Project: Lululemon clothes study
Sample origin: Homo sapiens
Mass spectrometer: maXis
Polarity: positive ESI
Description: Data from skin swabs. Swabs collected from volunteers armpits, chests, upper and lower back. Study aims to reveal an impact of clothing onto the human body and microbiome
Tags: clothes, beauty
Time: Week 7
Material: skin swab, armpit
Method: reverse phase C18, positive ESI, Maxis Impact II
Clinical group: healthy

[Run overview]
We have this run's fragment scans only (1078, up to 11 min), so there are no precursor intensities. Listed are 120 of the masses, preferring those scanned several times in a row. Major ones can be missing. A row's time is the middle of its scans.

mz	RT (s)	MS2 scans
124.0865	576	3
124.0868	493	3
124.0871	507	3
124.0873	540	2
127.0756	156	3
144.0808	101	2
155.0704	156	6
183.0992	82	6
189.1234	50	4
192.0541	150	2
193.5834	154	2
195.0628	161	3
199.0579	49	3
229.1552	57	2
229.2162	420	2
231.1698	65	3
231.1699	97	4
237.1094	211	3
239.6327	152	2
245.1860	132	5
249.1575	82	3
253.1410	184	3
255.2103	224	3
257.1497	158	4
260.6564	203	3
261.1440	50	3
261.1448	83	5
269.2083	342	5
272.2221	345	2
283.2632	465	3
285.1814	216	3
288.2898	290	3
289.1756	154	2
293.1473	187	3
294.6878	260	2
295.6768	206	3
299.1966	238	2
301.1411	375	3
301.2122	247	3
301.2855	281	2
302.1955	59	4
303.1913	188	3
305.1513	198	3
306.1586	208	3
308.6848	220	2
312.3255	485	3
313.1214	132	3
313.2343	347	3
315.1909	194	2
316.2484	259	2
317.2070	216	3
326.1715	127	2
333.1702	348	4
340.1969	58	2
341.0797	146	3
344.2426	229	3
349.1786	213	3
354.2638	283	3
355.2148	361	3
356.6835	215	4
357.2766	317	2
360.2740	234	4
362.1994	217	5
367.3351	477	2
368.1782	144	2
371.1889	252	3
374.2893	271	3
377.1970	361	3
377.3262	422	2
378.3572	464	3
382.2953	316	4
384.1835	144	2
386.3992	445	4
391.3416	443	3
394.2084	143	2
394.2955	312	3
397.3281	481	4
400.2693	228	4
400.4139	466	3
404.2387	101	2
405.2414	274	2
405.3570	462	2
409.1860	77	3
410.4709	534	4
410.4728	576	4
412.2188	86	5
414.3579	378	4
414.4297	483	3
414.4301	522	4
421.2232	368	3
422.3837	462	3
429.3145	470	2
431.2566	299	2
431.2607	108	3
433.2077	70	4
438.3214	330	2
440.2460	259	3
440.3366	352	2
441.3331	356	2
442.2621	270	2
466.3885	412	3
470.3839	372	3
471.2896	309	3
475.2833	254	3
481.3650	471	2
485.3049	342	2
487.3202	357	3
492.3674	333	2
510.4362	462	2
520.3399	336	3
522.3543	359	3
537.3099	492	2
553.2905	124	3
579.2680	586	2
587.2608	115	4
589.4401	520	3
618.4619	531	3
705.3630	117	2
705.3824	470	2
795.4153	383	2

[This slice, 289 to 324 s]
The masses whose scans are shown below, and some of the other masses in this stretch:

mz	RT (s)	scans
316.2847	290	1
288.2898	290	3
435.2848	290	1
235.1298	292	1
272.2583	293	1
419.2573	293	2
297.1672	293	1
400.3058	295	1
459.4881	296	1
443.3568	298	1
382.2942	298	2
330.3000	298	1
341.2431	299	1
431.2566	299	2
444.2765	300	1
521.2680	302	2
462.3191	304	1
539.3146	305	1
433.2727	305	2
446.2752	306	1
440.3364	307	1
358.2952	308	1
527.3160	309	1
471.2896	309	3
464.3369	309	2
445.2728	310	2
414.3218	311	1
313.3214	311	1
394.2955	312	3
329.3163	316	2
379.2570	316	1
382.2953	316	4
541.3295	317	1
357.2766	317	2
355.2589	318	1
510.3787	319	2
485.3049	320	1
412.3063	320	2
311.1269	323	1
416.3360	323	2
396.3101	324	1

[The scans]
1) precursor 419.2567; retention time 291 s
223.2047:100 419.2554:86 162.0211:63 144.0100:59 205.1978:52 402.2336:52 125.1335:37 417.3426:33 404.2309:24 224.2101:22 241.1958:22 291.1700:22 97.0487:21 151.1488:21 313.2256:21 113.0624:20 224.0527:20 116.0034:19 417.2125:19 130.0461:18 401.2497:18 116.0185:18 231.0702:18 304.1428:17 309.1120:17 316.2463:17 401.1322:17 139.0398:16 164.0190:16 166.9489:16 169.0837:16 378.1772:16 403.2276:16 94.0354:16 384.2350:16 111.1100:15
Tentative composition C20H39N2O5S+.
Possible structures for C20H38N2O5S [M+H]+ (probability): CCCCCCCCCCCCC(O)CC(=O)NC(CS)C(=O)NCC(=O)O (in silico): 0.10; not listed: 0.90
Peak assignments: m/z 419.2554 C20H39N2O5S+ (precursor); m/z 403.2276 C19H35N2O5S+ (CH4 lost); m/z 402.2336 C20H36NO5S+ (NH3 lost); m/z 401.2497 C20H37N2O4S+ (H2O lost); m/z 316.2463 C17H34NO4+ (C3H5NOS lost); m/z 313.2256 C20H29N2O+; m/z 231.0702 C10H15O4S+ (C10H24N2O lost); m/z 223.2047 C15H27O+ (C5H12N2O4S lost); m/z 169.0837 C4H13N2O5+; m/z 162.0211 C5H8NO3S+; m/z 151.1488 C11H19+; m/z 144.0100 C5H6NO2S+; m/z 139.0398 C7H7O3+; m/z 125.1335 C9H17+

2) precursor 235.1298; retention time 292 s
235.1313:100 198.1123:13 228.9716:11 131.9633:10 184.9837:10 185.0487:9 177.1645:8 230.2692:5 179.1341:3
The ion is C12H20NaO3+. Another ion of the same compound would help confirm this.

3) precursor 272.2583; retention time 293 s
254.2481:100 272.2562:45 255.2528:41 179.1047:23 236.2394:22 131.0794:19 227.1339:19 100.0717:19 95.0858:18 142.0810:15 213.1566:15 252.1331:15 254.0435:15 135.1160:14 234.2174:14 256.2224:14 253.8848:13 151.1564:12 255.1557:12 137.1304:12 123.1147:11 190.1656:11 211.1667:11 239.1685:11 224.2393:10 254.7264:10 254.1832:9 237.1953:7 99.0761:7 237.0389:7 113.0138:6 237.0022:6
The ion is C16H34NO2+.

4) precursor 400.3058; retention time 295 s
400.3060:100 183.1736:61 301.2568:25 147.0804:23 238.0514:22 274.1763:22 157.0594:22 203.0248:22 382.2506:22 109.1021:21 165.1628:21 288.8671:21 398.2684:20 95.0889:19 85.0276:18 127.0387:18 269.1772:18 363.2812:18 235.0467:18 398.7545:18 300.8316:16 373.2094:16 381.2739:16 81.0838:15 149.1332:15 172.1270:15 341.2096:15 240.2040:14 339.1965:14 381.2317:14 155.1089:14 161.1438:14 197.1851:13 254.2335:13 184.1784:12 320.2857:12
By mass alone: 149.1332 C11H17+, 109.1021 C8H13+. No confident formula. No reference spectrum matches.

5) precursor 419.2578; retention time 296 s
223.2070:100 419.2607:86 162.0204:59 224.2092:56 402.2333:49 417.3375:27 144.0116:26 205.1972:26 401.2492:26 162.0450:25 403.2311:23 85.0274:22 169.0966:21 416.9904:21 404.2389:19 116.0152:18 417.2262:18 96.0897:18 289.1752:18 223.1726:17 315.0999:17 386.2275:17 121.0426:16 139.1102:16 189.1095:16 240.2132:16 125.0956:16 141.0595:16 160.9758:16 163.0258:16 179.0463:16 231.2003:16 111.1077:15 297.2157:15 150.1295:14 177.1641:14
Precursor loses NH3 to 402.2333, H2O to 401.2492. By mass alone: 150.1295 C10H16N+. No confident formula. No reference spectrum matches.

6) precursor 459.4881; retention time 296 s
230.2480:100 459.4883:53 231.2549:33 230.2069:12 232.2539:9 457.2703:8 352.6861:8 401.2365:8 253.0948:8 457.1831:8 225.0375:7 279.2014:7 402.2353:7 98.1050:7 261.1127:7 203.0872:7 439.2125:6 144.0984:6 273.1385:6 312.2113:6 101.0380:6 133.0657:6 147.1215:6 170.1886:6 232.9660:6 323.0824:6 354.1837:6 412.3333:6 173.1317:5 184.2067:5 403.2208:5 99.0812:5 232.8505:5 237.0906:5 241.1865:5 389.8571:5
Tentative composition C28H63N2O2+. This scan alone may not settle the call.
Peak assignments: m/z 459.4883 C28H63N2O2+ (precursor); m/z 230.2480 C14H32NO+; m/z 184.2067 C12H26N+; m/z 170.1886 C11H24N+; m/z 99.0812 C6H11O+

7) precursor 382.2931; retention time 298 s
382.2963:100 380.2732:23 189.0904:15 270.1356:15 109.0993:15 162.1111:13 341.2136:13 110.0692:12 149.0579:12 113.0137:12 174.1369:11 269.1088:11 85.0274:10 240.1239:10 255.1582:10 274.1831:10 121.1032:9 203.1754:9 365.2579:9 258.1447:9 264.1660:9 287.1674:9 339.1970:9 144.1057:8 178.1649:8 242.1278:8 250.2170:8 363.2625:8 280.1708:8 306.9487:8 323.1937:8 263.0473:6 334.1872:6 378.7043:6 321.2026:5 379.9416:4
Tentative composition C22H40NO4+. This scan alone may not settle the call.

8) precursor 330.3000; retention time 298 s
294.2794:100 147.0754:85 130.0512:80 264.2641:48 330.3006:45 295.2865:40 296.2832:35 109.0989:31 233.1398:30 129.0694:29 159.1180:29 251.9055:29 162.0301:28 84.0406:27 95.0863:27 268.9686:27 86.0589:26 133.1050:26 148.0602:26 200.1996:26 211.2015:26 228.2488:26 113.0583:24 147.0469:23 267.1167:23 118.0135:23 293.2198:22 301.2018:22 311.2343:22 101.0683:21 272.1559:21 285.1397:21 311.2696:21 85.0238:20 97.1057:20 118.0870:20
Tentative composition C19H40NO3+. Some main peaks are unassigned, so the spectrum may be mixed.

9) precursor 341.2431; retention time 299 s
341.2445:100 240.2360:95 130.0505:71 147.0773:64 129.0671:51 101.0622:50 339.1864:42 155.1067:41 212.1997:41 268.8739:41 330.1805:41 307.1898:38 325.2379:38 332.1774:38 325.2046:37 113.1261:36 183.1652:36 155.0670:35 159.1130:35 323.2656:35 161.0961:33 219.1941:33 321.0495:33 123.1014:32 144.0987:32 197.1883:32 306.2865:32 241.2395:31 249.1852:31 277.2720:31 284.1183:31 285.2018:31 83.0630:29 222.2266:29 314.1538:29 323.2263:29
Tentative composition C18H33N2O4+. This scan alone may not settle the call. Some main peaks are unassigned, so the spectrum may be mixed.

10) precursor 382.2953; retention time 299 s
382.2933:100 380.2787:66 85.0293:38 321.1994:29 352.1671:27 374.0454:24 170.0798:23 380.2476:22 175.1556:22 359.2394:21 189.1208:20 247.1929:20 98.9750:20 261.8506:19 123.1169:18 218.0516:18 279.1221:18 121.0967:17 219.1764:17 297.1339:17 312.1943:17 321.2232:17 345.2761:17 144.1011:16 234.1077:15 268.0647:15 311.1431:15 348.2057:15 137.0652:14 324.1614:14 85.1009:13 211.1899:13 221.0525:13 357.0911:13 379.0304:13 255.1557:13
Tentative composition C22H40NO4+. Some main peaks are unassigned, so the spectrum may be mixed.

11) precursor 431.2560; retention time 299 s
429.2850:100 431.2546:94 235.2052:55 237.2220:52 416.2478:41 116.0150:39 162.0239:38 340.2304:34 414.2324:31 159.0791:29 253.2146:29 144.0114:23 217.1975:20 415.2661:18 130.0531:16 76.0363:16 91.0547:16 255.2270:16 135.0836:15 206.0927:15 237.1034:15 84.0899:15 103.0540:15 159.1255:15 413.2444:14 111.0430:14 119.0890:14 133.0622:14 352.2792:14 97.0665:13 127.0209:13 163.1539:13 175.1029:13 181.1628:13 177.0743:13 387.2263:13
Precursor loses NH3 to 414.2324, H2O to 413.2444, C6H8O6 to 255.2270. By mass alone: 163.1539 C6H19N4O+, 97.0665 C6H9O+. No confident formula. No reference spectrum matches.

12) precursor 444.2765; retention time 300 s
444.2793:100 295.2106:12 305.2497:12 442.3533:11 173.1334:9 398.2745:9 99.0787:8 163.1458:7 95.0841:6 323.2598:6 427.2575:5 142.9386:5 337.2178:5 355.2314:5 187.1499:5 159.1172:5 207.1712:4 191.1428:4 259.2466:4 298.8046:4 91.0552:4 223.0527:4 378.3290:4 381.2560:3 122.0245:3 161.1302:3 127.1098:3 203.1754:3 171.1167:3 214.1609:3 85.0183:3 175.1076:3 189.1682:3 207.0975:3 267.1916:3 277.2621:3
Precursor loses CH2O2 to 398.2745. No confident formula. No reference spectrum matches.

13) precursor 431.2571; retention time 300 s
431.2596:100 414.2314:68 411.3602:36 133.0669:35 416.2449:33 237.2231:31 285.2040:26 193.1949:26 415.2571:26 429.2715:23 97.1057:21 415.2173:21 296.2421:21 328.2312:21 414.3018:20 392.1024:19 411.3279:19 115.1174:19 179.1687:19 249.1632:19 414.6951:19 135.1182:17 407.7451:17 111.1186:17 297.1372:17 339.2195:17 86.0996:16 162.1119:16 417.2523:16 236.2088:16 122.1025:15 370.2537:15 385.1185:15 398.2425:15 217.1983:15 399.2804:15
Precursor loses NH3 to 414.2314. By mass alone: 135.1182 C10H15+, 111.1186 C8H15+. No confident formula. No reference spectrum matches.

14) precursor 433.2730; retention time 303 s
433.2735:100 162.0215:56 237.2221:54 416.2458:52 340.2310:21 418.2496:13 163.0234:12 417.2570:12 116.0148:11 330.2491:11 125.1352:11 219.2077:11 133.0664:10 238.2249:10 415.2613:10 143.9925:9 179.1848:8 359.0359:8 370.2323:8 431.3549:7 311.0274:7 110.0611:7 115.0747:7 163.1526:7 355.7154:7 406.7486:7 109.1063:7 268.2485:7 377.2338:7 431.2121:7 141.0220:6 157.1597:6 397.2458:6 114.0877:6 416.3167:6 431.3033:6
Precursor loses NH3 to 416.2458, H2O to 415.2613. No confident formula. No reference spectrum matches.

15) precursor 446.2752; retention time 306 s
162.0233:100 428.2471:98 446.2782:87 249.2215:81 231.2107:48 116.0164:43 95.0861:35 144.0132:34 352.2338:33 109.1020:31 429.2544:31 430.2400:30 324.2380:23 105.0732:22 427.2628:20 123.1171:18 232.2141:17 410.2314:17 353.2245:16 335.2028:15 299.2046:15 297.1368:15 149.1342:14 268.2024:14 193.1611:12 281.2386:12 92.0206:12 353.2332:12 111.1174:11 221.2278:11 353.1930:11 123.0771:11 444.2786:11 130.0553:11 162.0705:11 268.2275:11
By mass alone: 149.1342 C11H17+, 111.1174 C8H15+, 109.1020 C8H13+, 95.0861 C7H11+. No confident formula. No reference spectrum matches.

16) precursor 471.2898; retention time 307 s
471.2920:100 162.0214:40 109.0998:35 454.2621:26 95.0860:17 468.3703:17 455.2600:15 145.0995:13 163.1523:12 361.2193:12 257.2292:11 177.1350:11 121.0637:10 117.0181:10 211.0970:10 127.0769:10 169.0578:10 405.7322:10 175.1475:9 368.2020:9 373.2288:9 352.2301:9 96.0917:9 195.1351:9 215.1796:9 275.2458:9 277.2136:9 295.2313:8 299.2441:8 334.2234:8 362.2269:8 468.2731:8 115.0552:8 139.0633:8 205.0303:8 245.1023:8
Precursor loses NH3 to 454.2621. Formula candidates: C24H43N2O5S+, score 0.47. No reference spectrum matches.

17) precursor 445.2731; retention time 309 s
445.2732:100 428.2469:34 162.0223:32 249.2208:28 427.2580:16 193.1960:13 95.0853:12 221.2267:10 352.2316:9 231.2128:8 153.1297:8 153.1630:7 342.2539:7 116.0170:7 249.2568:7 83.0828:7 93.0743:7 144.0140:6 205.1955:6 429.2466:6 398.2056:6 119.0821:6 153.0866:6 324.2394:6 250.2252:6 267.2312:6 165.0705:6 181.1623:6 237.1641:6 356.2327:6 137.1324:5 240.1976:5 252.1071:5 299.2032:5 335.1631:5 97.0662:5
Precursor loses NH3 to 428.2469. By mass alone: 153.1630 C11H21+. Formula candidates: C22H41N2O5S+, score 0.44. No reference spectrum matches.

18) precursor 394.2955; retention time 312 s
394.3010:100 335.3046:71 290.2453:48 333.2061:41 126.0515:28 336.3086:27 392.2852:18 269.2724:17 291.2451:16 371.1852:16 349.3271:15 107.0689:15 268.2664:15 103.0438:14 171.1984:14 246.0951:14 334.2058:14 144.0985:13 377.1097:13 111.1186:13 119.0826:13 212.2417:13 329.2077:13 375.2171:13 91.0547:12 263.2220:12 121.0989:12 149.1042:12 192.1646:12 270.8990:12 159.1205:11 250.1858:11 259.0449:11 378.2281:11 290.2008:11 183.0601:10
By mass alone: 111.1186 C8H15+, 107.0689 C4H11O3+. No confident formula. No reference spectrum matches.

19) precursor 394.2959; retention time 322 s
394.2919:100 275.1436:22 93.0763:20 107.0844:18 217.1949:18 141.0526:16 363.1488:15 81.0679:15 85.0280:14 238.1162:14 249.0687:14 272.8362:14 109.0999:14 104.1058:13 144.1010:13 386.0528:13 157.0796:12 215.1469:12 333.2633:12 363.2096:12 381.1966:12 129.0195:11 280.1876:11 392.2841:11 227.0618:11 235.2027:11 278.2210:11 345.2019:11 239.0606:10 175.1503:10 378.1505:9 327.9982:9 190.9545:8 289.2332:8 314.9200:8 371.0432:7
Tentative composition C21H41NNaO4+. Another ion of the same compound would help confirm this.

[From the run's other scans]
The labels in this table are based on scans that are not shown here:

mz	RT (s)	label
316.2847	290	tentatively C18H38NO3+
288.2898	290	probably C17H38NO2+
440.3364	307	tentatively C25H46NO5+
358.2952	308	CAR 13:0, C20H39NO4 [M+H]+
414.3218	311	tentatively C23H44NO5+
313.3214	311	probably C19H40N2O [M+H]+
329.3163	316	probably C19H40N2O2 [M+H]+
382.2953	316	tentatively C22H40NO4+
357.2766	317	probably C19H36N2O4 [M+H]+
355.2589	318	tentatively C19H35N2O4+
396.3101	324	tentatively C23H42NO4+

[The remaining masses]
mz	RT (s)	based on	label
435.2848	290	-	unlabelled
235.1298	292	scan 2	probably C12H20NaO3+
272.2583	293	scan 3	probably C16H34NO2+
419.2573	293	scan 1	tentatively C20H39N2O5S+
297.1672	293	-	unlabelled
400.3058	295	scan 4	unlabelled
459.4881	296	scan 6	tentatively C28H63N2O2+
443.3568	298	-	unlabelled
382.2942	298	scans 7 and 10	tentatively C22H40NO4+
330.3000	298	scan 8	tentatively C19H40NO3+ (the spectrum may be mixed)
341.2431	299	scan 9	tentatively C18H33N2O4+ (the spectrum may be mixed)
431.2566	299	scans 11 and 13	unlabelled
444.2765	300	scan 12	unlabelled
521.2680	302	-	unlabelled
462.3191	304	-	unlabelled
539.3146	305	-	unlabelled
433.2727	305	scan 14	unlabelled
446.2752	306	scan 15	unlabelled
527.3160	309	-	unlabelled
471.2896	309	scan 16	unlabelled
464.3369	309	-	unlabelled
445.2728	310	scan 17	unlabelled
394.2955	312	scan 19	tentatively C21H41NNaO4+
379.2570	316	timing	probably [M+Na]+ of the molecule that gives 357.2766 (C19H36N2O4)
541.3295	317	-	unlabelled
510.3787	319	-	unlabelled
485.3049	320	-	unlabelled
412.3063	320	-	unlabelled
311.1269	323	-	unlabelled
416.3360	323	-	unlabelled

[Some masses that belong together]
- At 317 s, 2 masses probably come from one molecule, C19H36N2O4: 357.2766 [M+H]+ and 379.2570 [M+Na]+.